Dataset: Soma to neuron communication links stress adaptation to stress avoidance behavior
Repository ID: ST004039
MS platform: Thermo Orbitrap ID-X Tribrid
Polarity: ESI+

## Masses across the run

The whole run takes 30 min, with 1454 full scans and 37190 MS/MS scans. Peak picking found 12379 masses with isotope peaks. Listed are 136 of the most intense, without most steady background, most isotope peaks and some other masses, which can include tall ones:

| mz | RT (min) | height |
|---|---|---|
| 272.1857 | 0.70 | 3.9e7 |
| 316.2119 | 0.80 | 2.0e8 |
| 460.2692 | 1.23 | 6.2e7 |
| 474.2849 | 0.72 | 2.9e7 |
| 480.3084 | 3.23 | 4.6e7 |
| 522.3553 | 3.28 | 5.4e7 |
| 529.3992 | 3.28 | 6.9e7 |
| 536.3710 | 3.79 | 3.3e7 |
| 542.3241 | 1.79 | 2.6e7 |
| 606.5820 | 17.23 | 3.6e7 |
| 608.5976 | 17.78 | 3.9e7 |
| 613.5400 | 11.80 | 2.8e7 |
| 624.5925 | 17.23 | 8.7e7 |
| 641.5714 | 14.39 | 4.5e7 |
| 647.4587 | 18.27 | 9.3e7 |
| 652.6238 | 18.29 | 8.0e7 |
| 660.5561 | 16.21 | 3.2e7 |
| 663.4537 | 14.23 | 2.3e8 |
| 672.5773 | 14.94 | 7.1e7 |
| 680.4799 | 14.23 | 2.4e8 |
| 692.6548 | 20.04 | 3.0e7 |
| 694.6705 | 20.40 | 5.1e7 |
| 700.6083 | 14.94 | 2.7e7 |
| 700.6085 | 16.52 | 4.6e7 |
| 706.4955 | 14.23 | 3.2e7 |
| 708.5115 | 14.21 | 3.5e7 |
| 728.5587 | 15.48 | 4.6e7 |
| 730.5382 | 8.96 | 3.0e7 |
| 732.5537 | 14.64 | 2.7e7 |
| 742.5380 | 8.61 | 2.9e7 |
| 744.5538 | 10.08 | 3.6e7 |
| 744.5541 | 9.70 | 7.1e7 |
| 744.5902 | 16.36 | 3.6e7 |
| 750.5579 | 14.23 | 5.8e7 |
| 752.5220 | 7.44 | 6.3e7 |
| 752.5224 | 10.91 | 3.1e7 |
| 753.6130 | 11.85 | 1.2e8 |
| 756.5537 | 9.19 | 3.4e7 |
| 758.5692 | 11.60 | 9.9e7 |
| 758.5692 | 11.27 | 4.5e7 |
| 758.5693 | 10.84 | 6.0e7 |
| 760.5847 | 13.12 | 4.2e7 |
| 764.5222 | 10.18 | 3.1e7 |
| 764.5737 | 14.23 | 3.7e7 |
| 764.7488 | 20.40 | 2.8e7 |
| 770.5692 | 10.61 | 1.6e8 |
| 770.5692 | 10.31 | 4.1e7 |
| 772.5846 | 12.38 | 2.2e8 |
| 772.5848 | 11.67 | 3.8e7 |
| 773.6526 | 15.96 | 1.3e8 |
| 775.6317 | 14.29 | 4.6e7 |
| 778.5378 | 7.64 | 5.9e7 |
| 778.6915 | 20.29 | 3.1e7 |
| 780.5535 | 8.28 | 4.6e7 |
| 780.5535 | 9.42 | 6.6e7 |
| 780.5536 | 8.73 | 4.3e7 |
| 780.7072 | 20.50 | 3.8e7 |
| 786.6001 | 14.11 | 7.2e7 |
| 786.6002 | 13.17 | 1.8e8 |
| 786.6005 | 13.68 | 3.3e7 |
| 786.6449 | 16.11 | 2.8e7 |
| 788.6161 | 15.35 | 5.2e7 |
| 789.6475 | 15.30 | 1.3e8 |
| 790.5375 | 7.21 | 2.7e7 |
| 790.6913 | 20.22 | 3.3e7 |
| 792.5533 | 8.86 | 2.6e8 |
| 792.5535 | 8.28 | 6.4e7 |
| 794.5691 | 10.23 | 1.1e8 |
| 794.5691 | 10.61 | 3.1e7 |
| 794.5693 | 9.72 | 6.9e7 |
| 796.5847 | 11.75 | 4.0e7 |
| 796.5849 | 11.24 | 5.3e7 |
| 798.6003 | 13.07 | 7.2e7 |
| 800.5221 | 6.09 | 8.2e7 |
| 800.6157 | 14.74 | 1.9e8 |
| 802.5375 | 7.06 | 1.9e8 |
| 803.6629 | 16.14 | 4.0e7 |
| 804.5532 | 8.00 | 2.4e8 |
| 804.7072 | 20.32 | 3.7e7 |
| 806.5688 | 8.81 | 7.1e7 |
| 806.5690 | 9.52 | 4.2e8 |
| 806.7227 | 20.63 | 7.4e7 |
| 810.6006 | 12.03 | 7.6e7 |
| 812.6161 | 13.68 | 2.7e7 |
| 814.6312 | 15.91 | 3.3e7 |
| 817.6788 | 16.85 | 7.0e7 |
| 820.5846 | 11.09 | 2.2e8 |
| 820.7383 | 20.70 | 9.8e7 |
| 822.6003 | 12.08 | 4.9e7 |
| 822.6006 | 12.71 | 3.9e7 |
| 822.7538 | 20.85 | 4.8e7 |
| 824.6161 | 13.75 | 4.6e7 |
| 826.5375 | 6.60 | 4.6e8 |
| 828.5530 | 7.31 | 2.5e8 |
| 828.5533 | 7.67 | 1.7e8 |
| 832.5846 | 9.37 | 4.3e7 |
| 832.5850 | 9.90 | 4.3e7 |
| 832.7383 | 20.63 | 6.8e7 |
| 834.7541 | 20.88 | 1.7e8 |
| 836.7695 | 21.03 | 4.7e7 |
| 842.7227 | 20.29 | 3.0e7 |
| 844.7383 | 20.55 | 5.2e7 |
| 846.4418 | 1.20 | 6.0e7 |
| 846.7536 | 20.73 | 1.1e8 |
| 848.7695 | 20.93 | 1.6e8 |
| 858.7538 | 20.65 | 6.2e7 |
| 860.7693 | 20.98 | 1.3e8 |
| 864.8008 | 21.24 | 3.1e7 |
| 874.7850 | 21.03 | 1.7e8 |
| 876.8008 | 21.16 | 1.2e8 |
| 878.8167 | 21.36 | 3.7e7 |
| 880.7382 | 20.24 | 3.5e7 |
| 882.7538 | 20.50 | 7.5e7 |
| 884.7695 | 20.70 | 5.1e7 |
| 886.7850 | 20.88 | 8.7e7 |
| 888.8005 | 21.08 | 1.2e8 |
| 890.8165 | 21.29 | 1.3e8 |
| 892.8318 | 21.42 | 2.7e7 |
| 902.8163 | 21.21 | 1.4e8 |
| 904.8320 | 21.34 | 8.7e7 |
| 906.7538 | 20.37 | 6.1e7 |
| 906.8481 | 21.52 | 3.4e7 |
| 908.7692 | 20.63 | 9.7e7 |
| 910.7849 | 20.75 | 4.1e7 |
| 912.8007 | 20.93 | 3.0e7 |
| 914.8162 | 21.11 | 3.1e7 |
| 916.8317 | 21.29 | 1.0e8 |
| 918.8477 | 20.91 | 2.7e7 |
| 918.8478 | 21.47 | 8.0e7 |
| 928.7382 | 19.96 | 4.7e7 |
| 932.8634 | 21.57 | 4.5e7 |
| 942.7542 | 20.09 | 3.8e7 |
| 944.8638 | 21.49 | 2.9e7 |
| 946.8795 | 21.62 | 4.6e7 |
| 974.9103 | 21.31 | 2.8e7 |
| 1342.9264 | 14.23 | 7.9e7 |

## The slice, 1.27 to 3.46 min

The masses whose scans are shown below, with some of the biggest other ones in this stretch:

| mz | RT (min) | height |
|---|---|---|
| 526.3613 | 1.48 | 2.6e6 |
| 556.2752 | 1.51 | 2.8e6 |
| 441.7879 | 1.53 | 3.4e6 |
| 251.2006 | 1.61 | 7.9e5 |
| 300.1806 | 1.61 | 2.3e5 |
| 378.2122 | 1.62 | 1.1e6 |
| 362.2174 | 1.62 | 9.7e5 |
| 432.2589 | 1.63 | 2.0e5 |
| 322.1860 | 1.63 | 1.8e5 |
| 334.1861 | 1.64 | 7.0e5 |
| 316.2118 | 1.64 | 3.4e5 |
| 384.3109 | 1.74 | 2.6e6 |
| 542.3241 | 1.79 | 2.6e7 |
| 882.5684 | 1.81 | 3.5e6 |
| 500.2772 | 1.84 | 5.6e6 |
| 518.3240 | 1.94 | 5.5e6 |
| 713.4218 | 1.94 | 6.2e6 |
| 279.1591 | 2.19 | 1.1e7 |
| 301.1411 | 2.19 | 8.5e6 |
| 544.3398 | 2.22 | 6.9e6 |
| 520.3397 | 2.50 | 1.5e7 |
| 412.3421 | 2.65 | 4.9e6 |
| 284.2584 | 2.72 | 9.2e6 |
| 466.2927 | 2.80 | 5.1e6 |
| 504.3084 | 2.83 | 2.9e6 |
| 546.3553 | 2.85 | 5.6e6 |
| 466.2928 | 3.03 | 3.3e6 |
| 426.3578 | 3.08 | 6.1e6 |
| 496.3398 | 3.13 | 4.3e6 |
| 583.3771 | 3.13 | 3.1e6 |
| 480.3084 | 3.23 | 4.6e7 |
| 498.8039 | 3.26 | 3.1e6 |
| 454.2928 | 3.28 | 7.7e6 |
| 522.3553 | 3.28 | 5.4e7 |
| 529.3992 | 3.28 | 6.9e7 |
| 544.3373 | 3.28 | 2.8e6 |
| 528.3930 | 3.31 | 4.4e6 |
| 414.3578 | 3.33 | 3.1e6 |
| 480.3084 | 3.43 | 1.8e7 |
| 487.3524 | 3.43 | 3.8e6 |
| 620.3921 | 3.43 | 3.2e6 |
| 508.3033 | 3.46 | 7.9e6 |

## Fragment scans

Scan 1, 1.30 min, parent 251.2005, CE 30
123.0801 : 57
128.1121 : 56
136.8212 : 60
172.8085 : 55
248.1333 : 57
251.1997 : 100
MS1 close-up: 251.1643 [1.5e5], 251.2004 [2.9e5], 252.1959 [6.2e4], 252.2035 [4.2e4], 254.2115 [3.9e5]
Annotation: Tentative composition C16H27O2+. A better scan would help confirm this. Some main peaks are unassigned, so the spectrum may be mixed.

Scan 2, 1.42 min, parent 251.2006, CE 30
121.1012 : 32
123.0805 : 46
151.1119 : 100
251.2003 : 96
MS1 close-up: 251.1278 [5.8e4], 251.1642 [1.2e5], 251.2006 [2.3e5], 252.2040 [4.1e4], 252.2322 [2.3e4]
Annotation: Composition C16H27O2+; not identified further. Confidence 0.97.
Fragment ions:
251.2003 = precursor
151.1119 = C10H15O+
123.0805 = C8H11O+
121.1012 = C9H13+

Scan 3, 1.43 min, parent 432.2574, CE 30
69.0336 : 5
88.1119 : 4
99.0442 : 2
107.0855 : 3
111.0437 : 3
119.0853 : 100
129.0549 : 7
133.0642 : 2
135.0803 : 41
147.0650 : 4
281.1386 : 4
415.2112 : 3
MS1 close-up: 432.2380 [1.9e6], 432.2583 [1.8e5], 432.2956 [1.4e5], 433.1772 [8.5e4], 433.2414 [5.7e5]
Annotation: By mass alone: 135.0803 C9H11O+, 129.0549 C6H9O3+, 119.0853 C9H11+. The spectrum may be mixed.

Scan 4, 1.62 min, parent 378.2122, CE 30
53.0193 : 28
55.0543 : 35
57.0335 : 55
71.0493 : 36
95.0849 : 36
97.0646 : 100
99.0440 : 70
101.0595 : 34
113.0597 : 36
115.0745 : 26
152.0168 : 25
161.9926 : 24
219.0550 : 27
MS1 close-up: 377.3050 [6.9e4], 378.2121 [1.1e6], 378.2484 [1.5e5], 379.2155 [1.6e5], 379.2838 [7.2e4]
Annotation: Likely formula C17H28O8 ([M+NH4]+, ion C17H32NO8+). Confidence 0.87.
Fragment ions:
115.0745 = C6H11O2+
113.0597 = C6H9O2+
101.0595 = C5H9O2+
99.0440 = C5H7O2+
97.0646 = C6H9O+
95.0849 = C7H11+
71.0493 = C4H7O+
57.0335 = C3H5O+
55.0543 = C4H7+
Structure candidates for C17H28O8 [M+NH4]+, most likely first:
C(OCC(COCC1CO1)(COCC1CO1)COCC1CO1)C1CO1 0.28
CCC(=O)OCC(COC(=O)CC)(COC(=O)CC)COC(=O)CC 0.05
none of these 0.67

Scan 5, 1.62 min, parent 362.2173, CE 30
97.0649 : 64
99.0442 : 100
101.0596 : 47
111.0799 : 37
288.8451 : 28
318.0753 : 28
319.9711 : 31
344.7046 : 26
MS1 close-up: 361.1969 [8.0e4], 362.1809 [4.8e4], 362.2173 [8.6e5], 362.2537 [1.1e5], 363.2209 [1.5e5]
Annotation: Tentative composition C17H32NO7+. Confidence 0.78.
Fragment ions:
111.0799 = C7H11O+
101.0596 = C5H9O2+
99.0442 = C5H7O2+
97.0649 = C6H9O+
Structure candidates for C17H28O7 [M+NH4]+, most likely first:
[6-oxo-6-(2-prop-2-enoyloxyethoxy)hexyl] 6-hydroxyhexanoate, C=CC(=O)OCCOC(=O)CCCCCOC(=O)CCCCCO 0.39
none of these 0.61

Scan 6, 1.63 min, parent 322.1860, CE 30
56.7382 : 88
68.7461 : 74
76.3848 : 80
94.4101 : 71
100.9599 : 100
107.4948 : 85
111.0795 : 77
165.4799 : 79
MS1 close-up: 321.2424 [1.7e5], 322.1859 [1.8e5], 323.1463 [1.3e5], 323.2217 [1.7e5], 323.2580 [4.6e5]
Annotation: Tentative composition C14H28NO7+. Another ion of the same compound would help confirm this. Some main peaks are unassigned, so the spectrum may be mixed. The spectrum may be mixed.

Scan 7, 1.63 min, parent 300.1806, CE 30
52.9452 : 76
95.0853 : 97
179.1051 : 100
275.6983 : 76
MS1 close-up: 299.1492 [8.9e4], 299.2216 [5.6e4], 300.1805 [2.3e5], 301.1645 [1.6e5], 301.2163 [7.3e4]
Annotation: Tentative composition C15H26NO5+. A better scan would help confirm this.

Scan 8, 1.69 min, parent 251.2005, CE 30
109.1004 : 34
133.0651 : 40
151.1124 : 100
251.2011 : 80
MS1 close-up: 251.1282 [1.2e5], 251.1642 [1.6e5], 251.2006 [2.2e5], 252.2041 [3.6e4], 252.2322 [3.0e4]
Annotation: Composition C16H27O2+; not identified further. Confidence 0.94.
Fragment ions:
251.2011 = precursor
151.1124 = C10H15O+
133.0651 = C9H9O+
109.1004 = C8H13+
Structure candidates for C16H26O2 [M+H]+, most likely first:
[(E)-hex-3-enyl] (2Z,4Z)-deca-2,4-dienoate, CCC=CCCOC(=O)C=CC=CCCCCC 0.07
[(E)-hex-3-enyl] (2Z)-3,7-dimethylocta-2,6-dienoate, CCC=CCCOC(=O)C=C(C)CCC=C(C)C 0.05
none of these 0.88

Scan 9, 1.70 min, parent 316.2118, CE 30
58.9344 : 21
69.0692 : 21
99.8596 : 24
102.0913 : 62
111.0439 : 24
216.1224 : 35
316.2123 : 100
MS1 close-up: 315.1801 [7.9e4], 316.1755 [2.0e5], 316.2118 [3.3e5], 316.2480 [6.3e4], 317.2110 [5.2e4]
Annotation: Composition C16H30NO5+; not identified further. A better scan would help confirm this. Confidence 0.95.
Fragment ions:
316.2123 = precursor
216.1224 = C10H18NO4+
111.0439 = C6H7O2+
102.0913 = C5H12NO+
69.0692 = C5H9+
Structure candidates for C16H29NO5 [M+H]+, most likely first:
COC(=O)CCC(=O)OCCN1C(C)(C)CC(O)CC1(C)C 0.31
none of these 0.69

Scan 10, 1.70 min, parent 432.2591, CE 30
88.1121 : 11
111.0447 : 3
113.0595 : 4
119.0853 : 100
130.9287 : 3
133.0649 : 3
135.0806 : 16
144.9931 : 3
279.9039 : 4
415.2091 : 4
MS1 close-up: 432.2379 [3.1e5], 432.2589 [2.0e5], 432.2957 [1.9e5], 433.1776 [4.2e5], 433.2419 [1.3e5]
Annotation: By mass alone: 135.0806 C9H11O+, 119.0853 C9H11+, 88.1121 C5H14N+. The spectrum may be mixed.

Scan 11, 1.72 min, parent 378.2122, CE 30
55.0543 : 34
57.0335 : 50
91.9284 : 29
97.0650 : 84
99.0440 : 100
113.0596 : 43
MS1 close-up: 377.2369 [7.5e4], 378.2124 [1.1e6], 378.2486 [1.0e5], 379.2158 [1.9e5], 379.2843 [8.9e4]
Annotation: Likely formula C17H28O8 ([M+NH4]+, ion C17H32NO8+). Confidence 0.89.
Fragment ions:
113.0596 = C6H9O2+
99.0440 = C5H7O2+
97.0650 = C6H9O+
57.0335 = C3H5O+
55.0543 = C4H7+
Structure candidates for C17H28O8 [M+NH4]+, most likely first:
C(OCC(COCC1CO1)(COCC1CO1)COCC1CO1)C1CO1 0.29
CCC(=O)OCC(COC(=O)CC)(COC(=O)CC)COC(=O)CC 0.05
none of these 0.66

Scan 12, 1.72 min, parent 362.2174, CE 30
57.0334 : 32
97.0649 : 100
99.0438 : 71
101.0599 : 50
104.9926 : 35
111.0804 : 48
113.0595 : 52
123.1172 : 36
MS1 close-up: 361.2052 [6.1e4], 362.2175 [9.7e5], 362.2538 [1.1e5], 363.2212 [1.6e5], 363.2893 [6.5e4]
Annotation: Composition C17H32NO7+; not identified further. Confidence 0.97.
Fragment ions:
123.1172 = C9H15+
113.0595 = C6H9O2+
111.0804 = C7H11O+
101.0599 = C5H9O2+
99.0438 = C5H7O2+
97.0649 = C6H9O+
57.0334 = C3H5O+

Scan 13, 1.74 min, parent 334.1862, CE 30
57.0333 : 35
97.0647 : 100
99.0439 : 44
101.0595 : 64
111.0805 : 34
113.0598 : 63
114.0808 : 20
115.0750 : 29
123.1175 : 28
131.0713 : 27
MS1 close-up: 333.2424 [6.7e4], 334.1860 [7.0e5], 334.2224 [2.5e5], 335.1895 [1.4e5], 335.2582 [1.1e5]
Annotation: Likely formula C15H24O7 ([M+NH4]+, ion C15H28NO7+). Confidence 0.79.
Fragment ions:
123.1175 = C9H15+
115.0750 = C6H11O2+
113.0598 = C6H9O2+
111.0805 = C7H11O+
101.0595 = C5H9O2+
99.0439 = C5H7O2+
97.0647 = C6H9O+
57.0333 = C3H5O+

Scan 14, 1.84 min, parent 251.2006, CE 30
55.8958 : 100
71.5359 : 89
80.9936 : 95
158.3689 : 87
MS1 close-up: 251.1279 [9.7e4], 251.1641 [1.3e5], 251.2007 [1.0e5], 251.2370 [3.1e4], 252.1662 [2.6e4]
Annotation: Composition C16H27O2+; not identified further. A better scan would help confirm this. Some main peaks are unassigned, so the spectrum may be mixed. The spectrum may be mixed.

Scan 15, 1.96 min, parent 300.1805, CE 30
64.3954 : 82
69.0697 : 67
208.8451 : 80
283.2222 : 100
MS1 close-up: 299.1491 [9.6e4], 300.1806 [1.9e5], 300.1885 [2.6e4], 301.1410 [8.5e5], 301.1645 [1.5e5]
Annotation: Tentative composition C15H26NO5+. A better scan would help confirm this. Some main peaks are unassigned, so the spectrum may be mixed.

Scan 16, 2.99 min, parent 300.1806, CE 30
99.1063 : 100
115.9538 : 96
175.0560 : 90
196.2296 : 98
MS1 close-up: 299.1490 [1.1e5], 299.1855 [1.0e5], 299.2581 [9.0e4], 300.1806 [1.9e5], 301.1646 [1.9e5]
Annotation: Tentative composition C15H26NO5+. A better scan would help confirm this. Some main peaks are unassigned, so the spectrum may be mixed.

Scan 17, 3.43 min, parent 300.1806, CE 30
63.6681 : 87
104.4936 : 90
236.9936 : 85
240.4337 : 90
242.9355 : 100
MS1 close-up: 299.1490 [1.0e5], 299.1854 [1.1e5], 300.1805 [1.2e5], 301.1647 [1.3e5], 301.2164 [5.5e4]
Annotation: Tentative composition C15H26NO5+. A better scan would help confirm this. Some main peaks are unassigned, so the spectrum may be mixed.

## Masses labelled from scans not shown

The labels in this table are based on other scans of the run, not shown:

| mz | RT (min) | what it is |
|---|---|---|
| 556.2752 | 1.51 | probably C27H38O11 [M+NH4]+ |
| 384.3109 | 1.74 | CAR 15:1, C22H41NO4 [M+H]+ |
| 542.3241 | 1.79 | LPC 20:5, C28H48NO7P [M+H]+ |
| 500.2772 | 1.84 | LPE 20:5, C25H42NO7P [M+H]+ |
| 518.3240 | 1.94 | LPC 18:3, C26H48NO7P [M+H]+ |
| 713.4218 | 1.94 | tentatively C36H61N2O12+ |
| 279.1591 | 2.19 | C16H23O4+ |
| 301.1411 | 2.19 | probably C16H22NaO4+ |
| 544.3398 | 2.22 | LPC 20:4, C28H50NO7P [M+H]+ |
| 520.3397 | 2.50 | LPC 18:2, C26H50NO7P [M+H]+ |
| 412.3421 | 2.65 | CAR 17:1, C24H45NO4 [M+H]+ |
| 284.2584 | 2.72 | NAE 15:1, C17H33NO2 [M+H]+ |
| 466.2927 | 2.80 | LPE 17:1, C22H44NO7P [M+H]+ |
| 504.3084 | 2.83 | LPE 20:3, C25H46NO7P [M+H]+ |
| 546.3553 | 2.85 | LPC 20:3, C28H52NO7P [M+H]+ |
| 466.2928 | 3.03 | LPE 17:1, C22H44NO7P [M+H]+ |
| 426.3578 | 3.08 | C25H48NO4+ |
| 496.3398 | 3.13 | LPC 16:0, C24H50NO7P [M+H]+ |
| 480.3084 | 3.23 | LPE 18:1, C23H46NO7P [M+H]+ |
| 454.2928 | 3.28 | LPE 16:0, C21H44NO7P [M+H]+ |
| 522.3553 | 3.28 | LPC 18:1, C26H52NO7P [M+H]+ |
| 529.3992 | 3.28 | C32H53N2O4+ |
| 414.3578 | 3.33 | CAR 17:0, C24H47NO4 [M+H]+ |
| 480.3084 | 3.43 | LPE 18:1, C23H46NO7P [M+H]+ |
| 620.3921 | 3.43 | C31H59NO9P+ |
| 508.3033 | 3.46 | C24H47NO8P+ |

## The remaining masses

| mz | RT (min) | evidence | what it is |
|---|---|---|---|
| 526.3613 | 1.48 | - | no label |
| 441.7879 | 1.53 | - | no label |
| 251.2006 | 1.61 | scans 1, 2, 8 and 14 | tentatively C16H27O2+ (the spectrum may be mixed) |
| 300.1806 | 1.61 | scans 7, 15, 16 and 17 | tentatively C15H26NO5+ |
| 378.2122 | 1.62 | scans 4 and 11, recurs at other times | probably C17H28O8 [M+NH4]+ (perhaps background, or a peak's tail) |
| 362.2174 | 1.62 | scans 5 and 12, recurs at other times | tentatively C17H32NO7+ (perhaps background, or a peak's tail) |
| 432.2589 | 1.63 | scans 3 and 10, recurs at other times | no label (perhaps background, or a peak's tail) |
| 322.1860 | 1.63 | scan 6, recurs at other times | tentatively C14H28NO7+ (the spectrum may be mixed) (perhaps background, or a peak's tail) |
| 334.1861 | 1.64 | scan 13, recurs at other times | probably C15H24O7 [M+NH4]+ (perhaps background, or a peak's tail) |
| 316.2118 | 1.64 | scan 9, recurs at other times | probably C16H30NO5+ (perhaps background, or a peak's tail) |
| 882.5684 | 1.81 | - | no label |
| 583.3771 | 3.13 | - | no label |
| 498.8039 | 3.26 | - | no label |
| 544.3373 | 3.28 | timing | probably [M+Na]+ of the molecule that gives 522.3553 (LPC 18:1) |
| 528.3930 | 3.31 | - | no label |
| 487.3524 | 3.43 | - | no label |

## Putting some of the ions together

- At 3.28 min, 2 masses probably come from one molecule, LPC 18:1 (C26H52NO7P): 522.3553 [M+H]+ and 544.3373 [M+Na]+.